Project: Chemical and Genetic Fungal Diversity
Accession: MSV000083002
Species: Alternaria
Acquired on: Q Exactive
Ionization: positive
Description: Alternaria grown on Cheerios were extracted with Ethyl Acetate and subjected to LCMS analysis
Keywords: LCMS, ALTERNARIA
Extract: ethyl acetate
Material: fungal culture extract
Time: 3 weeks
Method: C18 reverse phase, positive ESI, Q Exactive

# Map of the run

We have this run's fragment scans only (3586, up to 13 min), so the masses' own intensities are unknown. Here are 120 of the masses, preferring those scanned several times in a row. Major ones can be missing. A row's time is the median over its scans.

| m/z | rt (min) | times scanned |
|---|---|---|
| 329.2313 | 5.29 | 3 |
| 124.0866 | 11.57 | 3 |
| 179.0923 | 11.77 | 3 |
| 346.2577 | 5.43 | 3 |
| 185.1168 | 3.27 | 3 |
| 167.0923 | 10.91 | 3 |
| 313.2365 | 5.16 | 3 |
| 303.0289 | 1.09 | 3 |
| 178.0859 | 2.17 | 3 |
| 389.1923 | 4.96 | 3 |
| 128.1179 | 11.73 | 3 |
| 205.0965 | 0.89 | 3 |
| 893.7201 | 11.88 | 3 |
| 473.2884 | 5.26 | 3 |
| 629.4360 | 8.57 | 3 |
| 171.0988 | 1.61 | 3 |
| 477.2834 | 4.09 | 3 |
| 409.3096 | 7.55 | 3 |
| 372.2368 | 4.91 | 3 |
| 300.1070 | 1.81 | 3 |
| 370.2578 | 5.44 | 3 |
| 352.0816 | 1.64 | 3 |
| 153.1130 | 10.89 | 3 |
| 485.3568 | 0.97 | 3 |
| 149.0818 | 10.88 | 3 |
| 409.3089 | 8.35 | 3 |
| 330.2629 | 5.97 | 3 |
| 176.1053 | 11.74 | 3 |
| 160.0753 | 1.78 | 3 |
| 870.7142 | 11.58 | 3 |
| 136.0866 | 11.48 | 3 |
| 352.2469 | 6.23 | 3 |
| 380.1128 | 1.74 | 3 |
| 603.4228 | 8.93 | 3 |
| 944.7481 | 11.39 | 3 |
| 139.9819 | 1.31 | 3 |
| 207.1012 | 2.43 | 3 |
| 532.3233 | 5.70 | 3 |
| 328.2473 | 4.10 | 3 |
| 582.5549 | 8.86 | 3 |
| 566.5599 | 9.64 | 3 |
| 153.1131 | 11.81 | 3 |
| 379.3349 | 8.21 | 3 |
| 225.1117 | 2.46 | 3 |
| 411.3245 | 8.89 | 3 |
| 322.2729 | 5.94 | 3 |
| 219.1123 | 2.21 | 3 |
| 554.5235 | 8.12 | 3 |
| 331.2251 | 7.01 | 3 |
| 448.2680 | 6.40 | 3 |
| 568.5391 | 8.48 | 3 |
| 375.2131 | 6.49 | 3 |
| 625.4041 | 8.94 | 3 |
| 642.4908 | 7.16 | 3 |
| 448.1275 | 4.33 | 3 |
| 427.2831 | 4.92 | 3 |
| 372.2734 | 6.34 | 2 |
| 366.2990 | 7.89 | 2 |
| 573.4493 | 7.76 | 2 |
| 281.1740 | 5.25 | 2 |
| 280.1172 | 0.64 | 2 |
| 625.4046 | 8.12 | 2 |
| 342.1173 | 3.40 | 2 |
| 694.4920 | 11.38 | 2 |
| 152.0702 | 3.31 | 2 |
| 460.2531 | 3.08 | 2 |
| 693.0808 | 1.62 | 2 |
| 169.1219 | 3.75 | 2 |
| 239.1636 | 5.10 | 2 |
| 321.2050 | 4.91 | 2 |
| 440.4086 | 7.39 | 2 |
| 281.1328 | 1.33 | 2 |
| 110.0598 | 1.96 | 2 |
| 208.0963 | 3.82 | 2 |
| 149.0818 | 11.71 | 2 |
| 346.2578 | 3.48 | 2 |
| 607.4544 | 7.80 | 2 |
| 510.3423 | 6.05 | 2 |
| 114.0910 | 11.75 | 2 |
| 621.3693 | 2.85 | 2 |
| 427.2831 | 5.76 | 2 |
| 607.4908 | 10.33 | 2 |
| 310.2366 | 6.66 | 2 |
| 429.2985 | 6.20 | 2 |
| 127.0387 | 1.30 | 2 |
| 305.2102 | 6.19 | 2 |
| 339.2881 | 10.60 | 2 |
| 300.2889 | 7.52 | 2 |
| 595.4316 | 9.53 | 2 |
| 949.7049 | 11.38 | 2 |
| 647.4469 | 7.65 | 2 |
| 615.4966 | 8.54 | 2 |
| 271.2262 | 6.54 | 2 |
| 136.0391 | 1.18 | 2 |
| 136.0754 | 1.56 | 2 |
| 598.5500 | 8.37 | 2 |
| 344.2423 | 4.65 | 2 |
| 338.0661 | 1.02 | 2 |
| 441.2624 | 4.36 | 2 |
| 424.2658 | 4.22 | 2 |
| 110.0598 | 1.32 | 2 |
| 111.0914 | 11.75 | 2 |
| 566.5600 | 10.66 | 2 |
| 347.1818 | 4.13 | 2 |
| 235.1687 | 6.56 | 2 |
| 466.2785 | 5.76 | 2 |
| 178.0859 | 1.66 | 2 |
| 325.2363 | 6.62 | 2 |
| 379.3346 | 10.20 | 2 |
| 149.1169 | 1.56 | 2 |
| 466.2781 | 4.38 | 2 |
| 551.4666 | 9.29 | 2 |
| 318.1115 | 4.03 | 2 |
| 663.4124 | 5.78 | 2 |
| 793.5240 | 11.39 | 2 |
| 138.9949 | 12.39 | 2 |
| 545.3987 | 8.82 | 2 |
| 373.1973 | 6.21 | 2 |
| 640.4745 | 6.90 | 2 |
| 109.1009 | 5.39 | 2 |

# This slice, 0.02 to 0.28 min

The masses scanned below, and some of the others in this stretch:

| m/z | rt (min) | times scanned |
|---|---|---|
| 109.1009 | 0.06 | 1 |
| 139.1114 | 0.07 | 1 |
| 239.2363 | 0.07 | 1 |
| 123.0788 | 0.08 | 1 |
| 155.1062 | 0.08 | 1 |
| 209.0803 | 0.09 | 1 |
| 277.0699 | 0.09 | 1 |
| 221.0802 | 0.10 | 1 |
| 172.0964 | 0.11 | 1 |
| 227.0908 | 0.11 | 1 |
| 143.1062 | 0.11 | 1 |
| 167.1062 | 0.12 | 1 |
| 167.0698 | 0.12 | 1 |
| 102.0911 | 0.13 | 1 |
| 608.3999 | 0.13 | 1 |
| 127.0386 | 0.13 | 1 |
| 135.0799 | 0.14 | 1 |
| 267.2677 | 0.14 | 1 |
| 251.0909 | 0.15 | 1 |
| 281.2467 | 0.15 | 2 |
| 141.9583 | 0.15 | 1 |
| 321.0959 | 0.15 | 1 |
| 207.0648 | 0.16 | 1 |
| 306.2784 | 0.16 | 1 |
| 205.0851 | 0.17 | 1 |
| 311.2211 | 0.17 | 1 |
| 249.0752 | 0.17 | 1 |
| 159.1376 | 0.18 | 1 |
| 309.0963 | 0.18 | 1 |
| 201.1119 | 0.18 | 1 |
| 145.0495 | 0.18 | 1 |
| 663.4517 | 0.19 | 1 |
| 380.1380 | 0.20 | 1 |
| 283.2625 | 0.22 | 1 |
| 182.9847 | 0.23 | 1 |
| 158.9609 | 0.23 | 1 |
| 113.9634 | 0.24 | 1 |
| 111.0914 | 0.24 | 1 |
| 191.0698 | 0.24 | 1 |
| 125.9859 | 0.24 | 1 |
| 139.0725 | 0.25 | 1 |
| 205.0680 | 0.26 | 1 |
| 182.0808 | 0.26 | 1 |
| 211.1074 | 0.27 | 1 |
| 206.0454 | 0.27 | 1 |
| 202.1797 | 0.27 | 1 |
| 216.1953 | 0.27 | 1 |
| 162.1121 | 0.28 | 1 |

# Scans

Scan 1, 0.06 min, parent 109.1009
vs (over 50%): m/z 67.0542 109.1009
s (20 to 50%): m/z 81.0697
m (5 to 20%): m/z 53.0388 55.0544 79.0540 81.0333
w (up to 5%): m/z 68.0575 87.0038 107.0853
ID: Ion formula C8H13+; adduct and structure open.
Peak assignments:
109.1009 = C8H13+ (precursor)
81.0697 = C6H9+
79.0540 = C6H7+
67.0542 = C5H7+
55.0544 = C4H7+
53.0388 = C4H5+

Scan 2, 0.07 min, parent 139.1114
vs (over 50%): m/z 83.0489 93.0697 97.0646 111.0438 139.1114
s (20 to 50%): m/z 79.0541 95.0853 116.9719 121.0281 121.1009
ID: Ion formula C9H15O+; adduct and structure open.
Peak assignments:
139.1114 = C9H15O+ (precursor)
97.0646 = C6H9O+
95.0853 = C7H11+
93.0697 = C7H9+
83.0489 = C5H7O+
79.0541 = C6H7+
Ranked candidates for C9H14O [M+H]+:
25% 2,4-Nonadienal, CCCCC=CC=CC=O
75% none of these

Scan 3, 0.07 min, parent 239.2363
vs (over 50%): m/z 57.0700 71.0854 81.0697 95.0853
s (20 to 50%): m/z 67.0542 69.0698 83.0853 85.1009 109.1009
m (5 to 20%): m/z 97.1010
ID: Ion formula C16H31O+; adduct and structure open. Likely class: Fatty Acyls.
Peak assignments:
109.1009 = C8H13+
97.1010 = C7H13+
95.0853 = C7H11+
85.1009 = C6H13+
83.0853 = C6H11+
81.0697 = C6H9+
71.0854 = C5H11+
69.0698 = C5H9+
67.0542 = C5H7+
57.0700 = C4H9+

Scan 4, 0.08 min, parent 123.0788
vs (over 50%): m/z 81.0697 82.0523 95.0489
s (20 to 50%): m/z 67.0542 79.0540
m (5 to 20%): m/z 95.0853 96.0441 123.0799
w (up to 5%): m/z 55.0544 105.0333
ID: Ion formula C8H11O+; adduct and structure open.
Peak assignments:
123.0799 = C8H11O+ (precursor)
95.0853 = C7H11+
95.0489 = C6H7O+
81.0697 = C6H9+
79.0540 = C6H7+
67.0542 = C5H7+
55.0544 = C4H7+

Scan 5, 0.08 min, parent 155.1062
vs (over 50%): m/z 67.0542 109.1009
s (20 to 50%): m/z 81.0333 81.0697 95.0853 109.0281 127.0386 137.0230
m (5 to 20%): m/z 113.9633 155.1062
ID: Likely formula C9H14O2 ([M+H]+, ion C9H15O2+).
Peak assignments:
155.1062 = C9H15O2+ (precursor)
109.1009 = C8H13+
95.0853 = C7H11+
81.0697 = C6H9+
81.0333 = C5H5O+
67.0542 = C5H7+

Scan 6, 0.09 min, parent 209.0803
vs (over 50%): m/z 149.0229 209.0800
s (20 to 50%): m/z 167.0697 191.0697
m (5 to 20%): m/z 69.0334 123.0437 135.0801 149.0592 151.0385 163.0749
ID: Ion formula C11H13O4+; adduct and structure open. Possibly formed in the source.
Peak assignments:
209.0800 = C11H13O4+ (precursor)
191.0697 = C11H11O3+
167.0697 = C9H11O3+
163.0749 = C10H11O2+
151.0385 = C8H7O3+
149.0592 = C9H9O2+
149.0229 = C8H5O3+
135.0801 = C9H11O+
123.0437 = C7H7O2+
69.0334 = C4H5O+

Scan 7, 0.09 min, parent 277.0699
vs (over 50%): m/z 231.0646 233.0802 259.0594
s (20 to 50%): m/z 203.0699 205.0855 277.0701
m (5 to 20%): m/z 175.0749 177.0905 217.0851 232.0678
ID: Likely formula C14H12O6 ([M+H]+, ion C14H13O6+).
Peak assignments:
277.0701 = C14H13O6+ (precursor)
259.0594 = C14H11O5+
233.0802 = C13H13O4+
231.0646 = C13H11O4+
205.0855 = C12H13O3+
203.0699 = C12H11O3+
177.0905 = C11H13O2+
175.0749 = C11H11O2+

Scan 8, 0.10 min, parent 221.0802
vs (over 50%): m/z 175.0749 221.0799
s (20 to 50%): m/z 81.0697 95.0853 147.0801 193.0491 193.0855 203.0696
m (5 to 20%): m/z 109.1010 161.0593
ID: Ion formula C12H13O4+; adduct and structure open. Possibly formed in the source.
Peak assignments:
221.0799 = C12H13O4+ (precursor)
203.0696 = C12H11O3+
193.0855 = C11H13O3+
193.0491 = C10H9O4+
175.0749 = C11H11O2+
161.0593 = C10H9O2+
147.0801 = C10H11O+
81.0697 = C6H9+

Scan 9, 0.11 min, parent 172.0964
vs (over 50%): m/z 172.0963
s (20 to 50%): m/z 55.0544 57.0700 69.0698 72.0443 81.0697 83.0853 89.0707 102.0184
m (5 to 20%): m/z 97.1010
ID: Likely formula C8H13NO3 ([M+H]+, ion C8H14NO3+).
Peak assignments:
172.0963 = C8H14NO3+ (precursor)
102.0184 = C3H4NO3+
97.1010 = C7H13+
83.0853 = C6H11+
81.0697 = C6H9+
72.0443 = C3H6NO+
69.0698 = C5H9+
57.0700 = C4H9+
55.0544 = C4H7+

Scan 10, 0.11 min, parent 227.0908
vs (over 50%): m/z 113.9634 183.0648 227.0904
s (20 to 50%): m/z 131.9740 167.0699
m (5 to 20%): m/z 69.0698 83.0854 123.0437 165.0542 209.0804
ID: Likely formula C11H14O5 ([M+H]+, ion C11H15O5+).
Peak assignments:
227.0904 = C11H15O5+ (precursor)
209.0804 = C11H13O4+
183.0648 = C9H11O4+
167.0699 = C9H11O3+
165.0542 = C9H9O3+
123.0437 = C7H7O2+
83.0854 = C6H11+
69.0698 = C5H9+

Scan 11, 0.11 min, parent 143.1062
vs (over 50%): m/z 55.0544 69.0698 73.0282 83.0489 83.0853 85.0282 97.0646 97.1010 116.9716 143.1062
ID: The ion is best explained as C8H15O2+.
Peak assignments:
143.1062 = C8H15O2+ (precursor)
97.1010 = C7H13+
97.0646 = C6H9O+
85.0282 = C4H5O2+
83.0853 = C6H11+
83.0489 = C5H7O+
73.0282 = C3H5O2+
69.0698 = C5H9+
55.0544 = C4H7+

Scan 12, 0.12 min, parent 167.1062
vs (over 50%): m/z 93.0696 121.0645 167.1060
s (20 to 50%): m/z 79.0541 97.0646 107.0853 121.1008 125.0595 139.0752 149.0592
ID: Losses from the precursor: C2H4 to 139.0752, C3H6 to 125.0595, C2H6O to 121.0645, C2H4O2 to 107.0853. Fragments with one fitting formula: 139.0752 C8H11O2+, 125.0595 C7H9O2+, 121.0645 C8H9O+, 107.0853 C8H11+, 97.0646 C6H9O+, 93.0696 C7H9+, 79.0541 C6H7+.

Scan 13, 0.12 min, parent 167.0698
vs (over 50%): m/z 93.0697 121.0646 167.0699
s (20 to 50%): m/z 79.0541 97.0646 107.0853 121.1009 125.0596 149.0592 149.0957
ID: Ion formula C9H11O3+; adduct and structure open.
Peak assignments:
167.0699 = C9H11O3+ (precursor)
149.0592 = C9H9O2+
125.0596 = C7H9O2+
121.0646 = C8H9O+
97.0646 = C6H9O+
93.0697 = C7H9+
79.0541 = C6H7+

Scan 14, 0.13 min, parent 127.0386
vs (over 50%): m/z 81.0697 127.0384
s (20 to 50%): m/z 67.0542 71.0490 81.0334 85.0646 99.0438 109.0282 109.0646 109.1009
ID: Ion formula C6H7O3+; adduct and structure open.
Peak assignments:
127.0384 = C6H7O3+ (precursor)
109.0282 = C6H5O2+
99.0438 = C5H7O2+
81.0334 = C5H5O+
71.0490 = C4H7O+

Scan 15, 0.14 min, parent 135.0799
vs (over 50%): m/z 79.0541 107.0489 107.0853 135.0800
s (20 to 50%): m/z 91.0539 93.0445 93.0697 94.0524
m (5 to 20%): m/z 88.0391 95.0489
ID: Ion formula C9H11O+; adduct and structure open.
Peak assignments:
135.0800 = C9H11O+ (precursor)
107.0853 = C8H11+
107.0489 = C7H7O+
95.0489 = C6H7O+
93.0697 = C7H9+
91.0539 = C7H7+
79.0541 = C6H7+

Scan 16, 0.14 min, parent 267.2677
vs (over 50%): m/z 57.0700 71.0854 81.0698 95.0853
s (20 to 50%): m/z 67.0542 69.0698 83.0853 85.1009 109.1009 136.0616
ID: Ion formula C18H35O+; adduct and structure open.
Peak assignments:
109.1009 = C8H13+
95.0853 = C7H11+
85.1009 = C6H13+
83.0853 = C6H11+
81.0698 = C6H9+
71.0854 = C5H11+
69.0698 = C5H9+
67.0542 = C5H7+
57.0700 = C4H9+

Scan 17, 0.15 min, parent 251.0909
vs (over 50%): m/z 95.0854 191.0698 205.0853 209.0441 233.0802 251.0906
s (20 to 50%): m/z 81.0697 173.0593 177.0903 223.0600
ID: Tentatively Citrinin, CC1=C2C(=COC(C)C2C)C(=O)C(C(=O)O)=C1O (C13H14O5, [M+H]+).
Peak assignments:
251.0906 = C13H15O5+ (precursor)
233.0802 = C13H13O4+
223.0600 = C11H11O5+
209.0441 = C10H9O5+
205.0853 = C12H13O3+
191.0698 = C11H11O3+
177.0903 = C11H13O2+
173.0593 = C11H9O2+
95.0854 = C7H11+
81.0697 = C6H9+
Ranked candidates for C13H14O5 [M+H]+:
60% Citrinin, CC1=C2C(=COC(C)C2C)C(=O)C(C(=O)O)=C1O
40% none of these

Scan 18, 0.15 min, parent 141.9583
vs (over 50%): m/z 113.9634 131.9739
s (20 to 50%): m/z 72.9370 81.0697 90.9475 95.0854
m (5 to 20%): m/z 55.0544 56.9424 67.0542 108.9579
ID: Reads as inorganic or metal-containing ion.

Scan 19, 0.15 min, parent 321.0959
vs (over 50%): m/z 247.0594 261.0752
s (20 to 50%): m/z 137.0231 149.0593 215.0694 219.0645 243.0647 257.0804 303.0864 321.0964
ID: Likely formula C16H16O7 ([M+H]+, ion C16H17O7+). Likely class: Benzopyrans.
Peak assignments:
321.0964 = C16H17O7+ (precursor)
303.0864 = C16H15O6+
261.0752 = C14H13O5+
257.0804 = C15H13O4+
247.0594 = C13H11O5+
243.0647 = C14H11O4+
219.0645 = C12H11O4+
215.0694 = C13H11O3+
149.0593 = C9H9O2+
137.0231 = C7H5O3+
Ranked candidates for C16H16O7 [M+H]+:
14% 11-Deoxyblennolide D, COC(=O)C1(C2OC(=O)CC2C)CC(=O)c2c(O)cccc2O1
12% Blennolide B, COC(=O)C12Oc3cccc(O)c3C(O)=C1C(=O)CC(C)C2O
74% none of these

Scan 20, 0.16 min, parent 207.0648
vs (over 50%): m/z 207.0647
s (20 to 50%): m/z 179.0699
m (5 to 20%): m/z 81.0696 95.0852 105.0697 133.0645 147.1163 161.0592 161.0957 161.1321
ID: Losses from the precursor: CO to 179.0699, CH2O2 to 161.0592, C2H2O3 to 133.0645. Fragments with one fitting formula: 105.0697 C8H9+, 81.0696 C6H9+.

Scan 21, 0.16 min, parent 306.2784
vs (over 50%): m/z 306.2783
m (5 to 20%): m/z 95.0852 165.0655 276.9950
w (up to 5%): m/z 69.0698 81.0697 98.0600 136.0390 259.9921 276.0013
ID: Ion formula probably C20H36NO+.

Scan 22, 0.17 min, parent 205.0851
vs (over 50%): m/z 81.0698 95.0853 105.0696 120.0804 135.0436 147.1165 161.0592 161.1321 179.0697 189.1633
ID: Fragments with one fitting formula: 105.0696 C8H9+, 95.0853 C7H11+, 81.0698 C6H9+.

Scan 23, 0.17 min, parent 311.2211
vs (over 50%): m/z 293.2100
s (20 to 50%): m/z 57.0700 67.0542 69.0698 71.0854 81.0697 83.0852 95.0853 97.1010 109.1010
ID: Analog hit: FA 18:2;O | [M+H]+ | delta +13.9793 | +O -H2. 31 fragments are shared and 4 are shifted. Ion C18H31O4+, neutral C18H30O4. Likely change: CH2 oxidized to a carbonyl. The scaffold is a hypothesis.
Peak assignments:
293.2100 = C18H29O3+
109.1010 = C8H13+
97.1010 = C7H13+
95.0853 = C7H11+
83.0852 = C6H11+
81.0697 = C6H9+
71.0854 = C5H11+
69.0698 = C5H9+
67.0542 = C5H7+
57.0700 = C4H9+

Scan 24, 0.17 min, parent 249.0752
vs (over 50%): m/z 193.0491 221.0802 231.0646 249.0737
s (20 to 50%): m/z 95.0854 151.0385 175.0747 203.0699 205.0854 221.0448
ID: Ion formula C13H13O5+; adduct and structure open.
Peak assignments:
249.0737 = C13H13O5+ (precursor)
231.0646 = C13H11O4+
221.0802 = C12H13O4+
221.0448 = C11H9O5+
205.0854 = C12H13O3+
203.0699 = C12H11O3+
193.0491 = C10H9O4+
175.0747 = C11H11O2+
151.0385 = C8H7O3+

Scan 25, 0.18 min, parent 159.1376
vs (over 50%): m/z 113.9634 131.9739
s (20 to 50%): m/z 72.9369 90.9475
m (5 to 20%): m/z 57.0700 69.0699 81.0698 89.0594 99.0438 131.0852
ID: Likely formula C9H18O2 ([M+H]+, ion C9H19O2+). Some main peaks are unassigned, so the spectrum may be mixed.

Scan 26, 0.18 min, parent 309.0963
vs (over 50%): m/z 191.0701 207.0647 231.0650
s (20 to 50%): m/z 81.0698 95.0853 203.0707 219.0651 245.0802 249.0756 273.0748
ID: Ion formula C15H17O7+; adduct and structure open.
Peak assignments:
273.0748 = C15H13O5+
249.0756 = C13H13O5+
245.0802 = C14H13O4+
231.0650 = C13H11O4+
219.0651 = C12H11O4+
207.0647 = C11H11O4+
203.0707 = C12H11O3+
191.0701 = C11H11O3+
95.0853 = C7H11+
81.0698 = C6H9+

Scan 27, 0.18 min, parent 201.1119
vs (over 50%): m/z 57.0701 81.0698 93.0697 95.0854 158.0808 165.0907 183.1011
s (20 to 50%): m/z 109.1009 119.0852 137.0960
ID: Likely formula C10H16O4 ([M+H]+, ion C10H17O4+).
Peak assignments:
183.1011 = C10H15O3+
165.0907 = C10H13O2+
137.0960 = C9H13O+
119.0852 = C9H11+
109.1009 = C8H13+
95.0854 = C7H11+
93.0697 = C7H9+
81.0698 = C6H9+
57.0701 = C4H9+

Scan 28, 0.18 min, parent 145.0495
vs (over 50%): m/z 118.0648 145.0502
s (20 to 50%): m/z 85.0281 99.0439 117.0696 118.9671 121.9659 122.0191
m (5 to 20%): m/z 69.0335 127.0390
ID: Ion formula C6H9O4+; adduct and structure open.

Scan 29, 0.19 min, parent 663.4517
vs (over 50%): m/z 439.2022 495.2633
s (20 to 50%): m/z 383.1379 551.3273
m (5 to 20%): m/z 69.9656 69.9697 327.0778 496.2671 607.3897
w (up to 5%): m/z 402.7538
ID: Likely Tris(2,4-di-tert-butylphenyl)phosphate, CC(C)(C)c1ccc(OP(=O)(Oc2ccc(C(C)(C)C)cc2C(C)(C)C)Oc2ccc(C(C)(C)C)cc2C(C)(C)C)c(C(C)(C)C)c1 or a close isomer (C42H63O4P, [M+H]+). Likely class: Organic phosphoric acids and derivatives.
Peak assignments:
607.3897 = C38H56O4P+
551.3273 = C34H48O4P+
495.2633 = C30H40O4P+
439.2022 = C26H32O4P+
327.0778 = C18H16O4P+
Ranked candidates for C42H63O4P [M+H]+:
40% Tris(2,4-di-tert-butylphenyl)phosphate, CC(C)(C)c1ccc(OP(=O)(Oc2ccc(C(C)(C)C)cc2C(C)(C)C)Oc2ccc(C(C)(C)C)cc2C(C)(C)C)c(C(C)(C)C)c1
60% none of these

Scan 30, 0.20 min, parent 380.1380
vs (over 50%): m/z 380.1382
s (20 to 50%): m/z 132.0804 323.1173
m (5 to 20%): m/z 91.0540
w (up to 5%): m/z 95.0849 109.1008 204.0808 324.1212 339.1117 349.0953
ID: [M+H]+ of C24H17N3O2, probably Benzomalvin B, CN1C(=O)c2ccccc2-n2c(nc3ccccc3c2=O)C1=Cc1ccccc1. Likely class: Pyrimidodiazepines.
Peak assignments:
380.1382 = C24H18N3O2+ (precursor)
349.0953 = C23H13N2O2+
339.1117 = C22H15N2O2+
323.1173 = C22H15N2O+
204.0808 = C15H10N+
132.0804 = C9H10N+
91.0540 = C7H7+ benzyl/tropylium
Ranked candidates for C24H17N3O2 [M+H]+:
89% Benzomalvin B, CN1C(=O)c2ccccc2-n2c(nc3ccccc3c2=O)C1=Cc1ccccc1
11% none of these

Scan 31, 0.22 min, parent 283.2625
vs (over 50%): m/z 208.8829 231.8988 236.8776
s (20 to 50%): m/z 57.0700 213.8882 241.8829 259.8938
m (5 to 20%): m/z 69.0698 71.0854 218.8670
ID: Ion formula probably C18H35O2+. Some main peaks are unassigned, so the spectrum may be mixed.

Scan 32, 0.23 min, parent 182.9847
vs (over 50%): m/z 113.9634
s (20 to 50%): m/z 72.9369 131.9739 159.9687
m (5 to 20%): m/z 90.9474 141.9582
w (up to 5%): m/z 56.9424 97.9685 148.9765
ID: Reads as inorganic or metal-containing ion.

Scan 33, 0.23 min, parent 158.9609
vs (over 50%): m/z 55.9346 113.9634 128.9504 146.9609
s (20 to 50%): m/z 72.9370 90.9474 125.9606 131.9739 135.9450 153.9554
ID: Reads as inorganic or metal-containing ion.

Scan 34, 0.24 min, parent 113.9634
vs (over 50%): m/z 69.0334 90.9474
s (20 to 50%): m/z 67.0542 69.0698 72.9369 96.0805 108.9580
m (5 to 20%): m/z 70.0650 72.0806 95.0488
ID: Likely iron adduct ion: FeC2H4NO+. A better scan would help confirm this.

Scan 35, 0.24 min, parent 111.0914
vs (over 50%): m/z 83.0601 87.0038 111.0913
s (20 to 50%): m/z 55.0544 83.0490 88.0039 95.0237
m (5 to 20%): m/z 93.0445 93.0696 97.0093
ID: Ion formula probably C6H11N2+. A better scan would help confirm this.

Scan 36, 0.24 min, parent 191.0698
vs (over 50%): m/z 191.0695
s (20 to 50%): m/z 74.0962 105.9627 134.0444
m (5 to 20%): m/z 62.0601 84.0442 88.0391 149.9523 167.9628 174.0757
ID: Ion formula probably C11H11O3+. A better scan would help confirm this. Some main peaks are unassigned, so the spectrum may be mixed.

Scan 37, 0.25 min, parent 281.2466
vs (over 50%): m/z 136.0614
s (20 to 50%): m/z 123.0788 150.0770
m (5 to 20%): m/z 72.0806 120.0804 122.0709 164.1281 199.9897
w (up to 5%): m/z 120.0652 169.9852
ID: Ion formula probably C18H33O2+. A better scan would help confirm this. Some main peaks are unassigned, so the spectrum may be mixed.

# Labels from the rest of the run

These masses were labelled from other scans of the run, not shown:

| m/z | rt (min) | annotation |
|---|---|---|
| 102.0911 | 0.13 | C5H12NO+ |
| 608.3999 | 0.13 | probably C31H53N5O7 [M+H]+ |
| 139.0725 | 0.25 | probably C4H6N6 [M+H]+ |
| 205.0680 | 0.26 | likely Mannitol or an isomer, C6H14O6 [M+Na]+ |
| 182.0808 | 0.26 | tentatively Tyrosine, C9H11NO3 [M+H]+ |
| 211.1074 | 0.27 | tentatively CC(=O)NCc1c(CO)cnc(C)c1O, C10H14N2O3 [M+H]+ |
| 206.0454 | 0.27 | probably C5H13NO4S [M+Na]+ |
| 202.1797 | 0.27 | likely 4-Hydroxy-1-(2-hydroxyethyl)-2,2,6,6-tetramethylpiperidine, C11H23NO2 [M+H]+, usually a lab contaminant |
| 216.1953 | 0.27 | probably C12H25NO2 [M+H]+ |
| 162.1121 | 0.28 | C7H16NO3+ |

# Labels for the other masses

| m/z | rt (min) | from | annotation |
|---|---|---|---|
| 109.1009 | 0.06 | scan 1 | C8H13+ |
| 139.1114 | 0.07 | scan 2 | C9H15O+ |
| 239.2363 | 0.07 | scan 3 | C16H31O+ |
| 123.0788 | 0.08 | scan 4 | C8H11O+ |
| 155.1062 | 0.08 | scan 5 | probably C9H14O2 [M+H]+ |
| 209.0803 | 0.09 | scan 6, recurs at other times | C11H13O4+ (perhaps background, or a peak's tail) |
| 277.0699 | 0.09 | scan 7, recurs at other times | probably C14H12O6 [M+H]+ (perhaps background, or a peak's tail) |
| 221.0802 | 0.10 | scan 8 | C12H13O4+ |
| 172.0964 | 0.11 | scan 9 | probably C8H13NO3 [M+H]+ |
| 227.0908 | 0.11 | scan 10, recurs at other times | probably C11H14O5 [M+H]+ (perhaps background, or a peak's tail) |
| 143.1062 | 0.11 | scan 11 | C8H15O2+ |
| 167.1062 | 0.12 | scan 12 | unknown |
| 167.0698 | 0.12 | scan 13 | C9H11O3+ |
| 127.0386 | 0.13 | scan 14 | C6H7O3+ |
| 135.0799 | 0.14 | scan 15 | C9H11O+ |
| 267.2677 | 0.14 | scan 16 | C18H35O+ |
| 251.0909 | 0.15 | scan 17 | tentatively Citrinin, C13H14O5 [M+H]+ |
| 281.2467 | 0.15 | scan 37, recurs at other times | tentatively C18H33O2+ (the spectrum may be mixed) (perhaps background, or a peak's tail) |
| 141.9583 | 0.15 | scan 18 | probably an inorganic or metal-containing ion |
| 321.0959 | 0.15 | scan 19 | probably C16H16O7 [M+H]+ |
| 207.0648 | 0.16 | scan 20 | unknown |
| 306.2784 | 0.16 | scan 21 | tentatively C20H36NO+ |
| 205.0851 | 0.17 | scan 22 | unknown |
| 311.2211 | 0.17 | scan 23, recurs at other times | probably C18H30O4 [M+H]+ (perhaps background, or a peak's tail) |
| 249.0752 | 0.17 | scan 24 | C13H13O5+ |
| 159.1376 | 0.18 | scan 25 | probably C9H18O2 [M+H]+ (the spectrum may be mixed) |
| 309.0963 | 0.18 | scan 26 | C15H17O7+ |
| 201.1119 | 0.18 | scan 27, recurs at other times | probably C10H16O4 [M+H]+ (perhaps background, or a peak's tail) |
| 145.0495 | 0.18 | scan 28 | probably C6H9O4+ |
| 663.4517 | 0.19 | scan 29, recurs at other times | likely Tris(2,4-di-tert-butylphenyl)phosphate or an isomer, C42H63O4P [M+H]+, usually a lab contaminant (perhaps background, or a peak's tail) |
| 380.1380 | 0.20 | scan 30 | likely Benzomalvin B, C24H17N3O2 [M+H]+ |
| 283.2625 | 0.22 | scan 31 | tentatively C18H35O2+ (the spectrum may be mixed) |
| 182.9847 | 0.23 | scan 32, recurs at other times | probably an inorganic or metal-containing ion (perhaps background, or a peak's tail) |
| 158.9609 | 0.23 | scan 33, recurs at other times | probably an inorganic or metal-containing ion (perhaps background, or a peak's tail) |
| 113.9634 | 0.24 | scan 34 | probably an iron adduct ion |
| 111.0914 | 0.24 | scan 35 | tentatively C6H11N2+ |
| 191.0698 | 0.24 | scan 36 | tentatively C11H11O3+ (the spectrum may be mixed) |
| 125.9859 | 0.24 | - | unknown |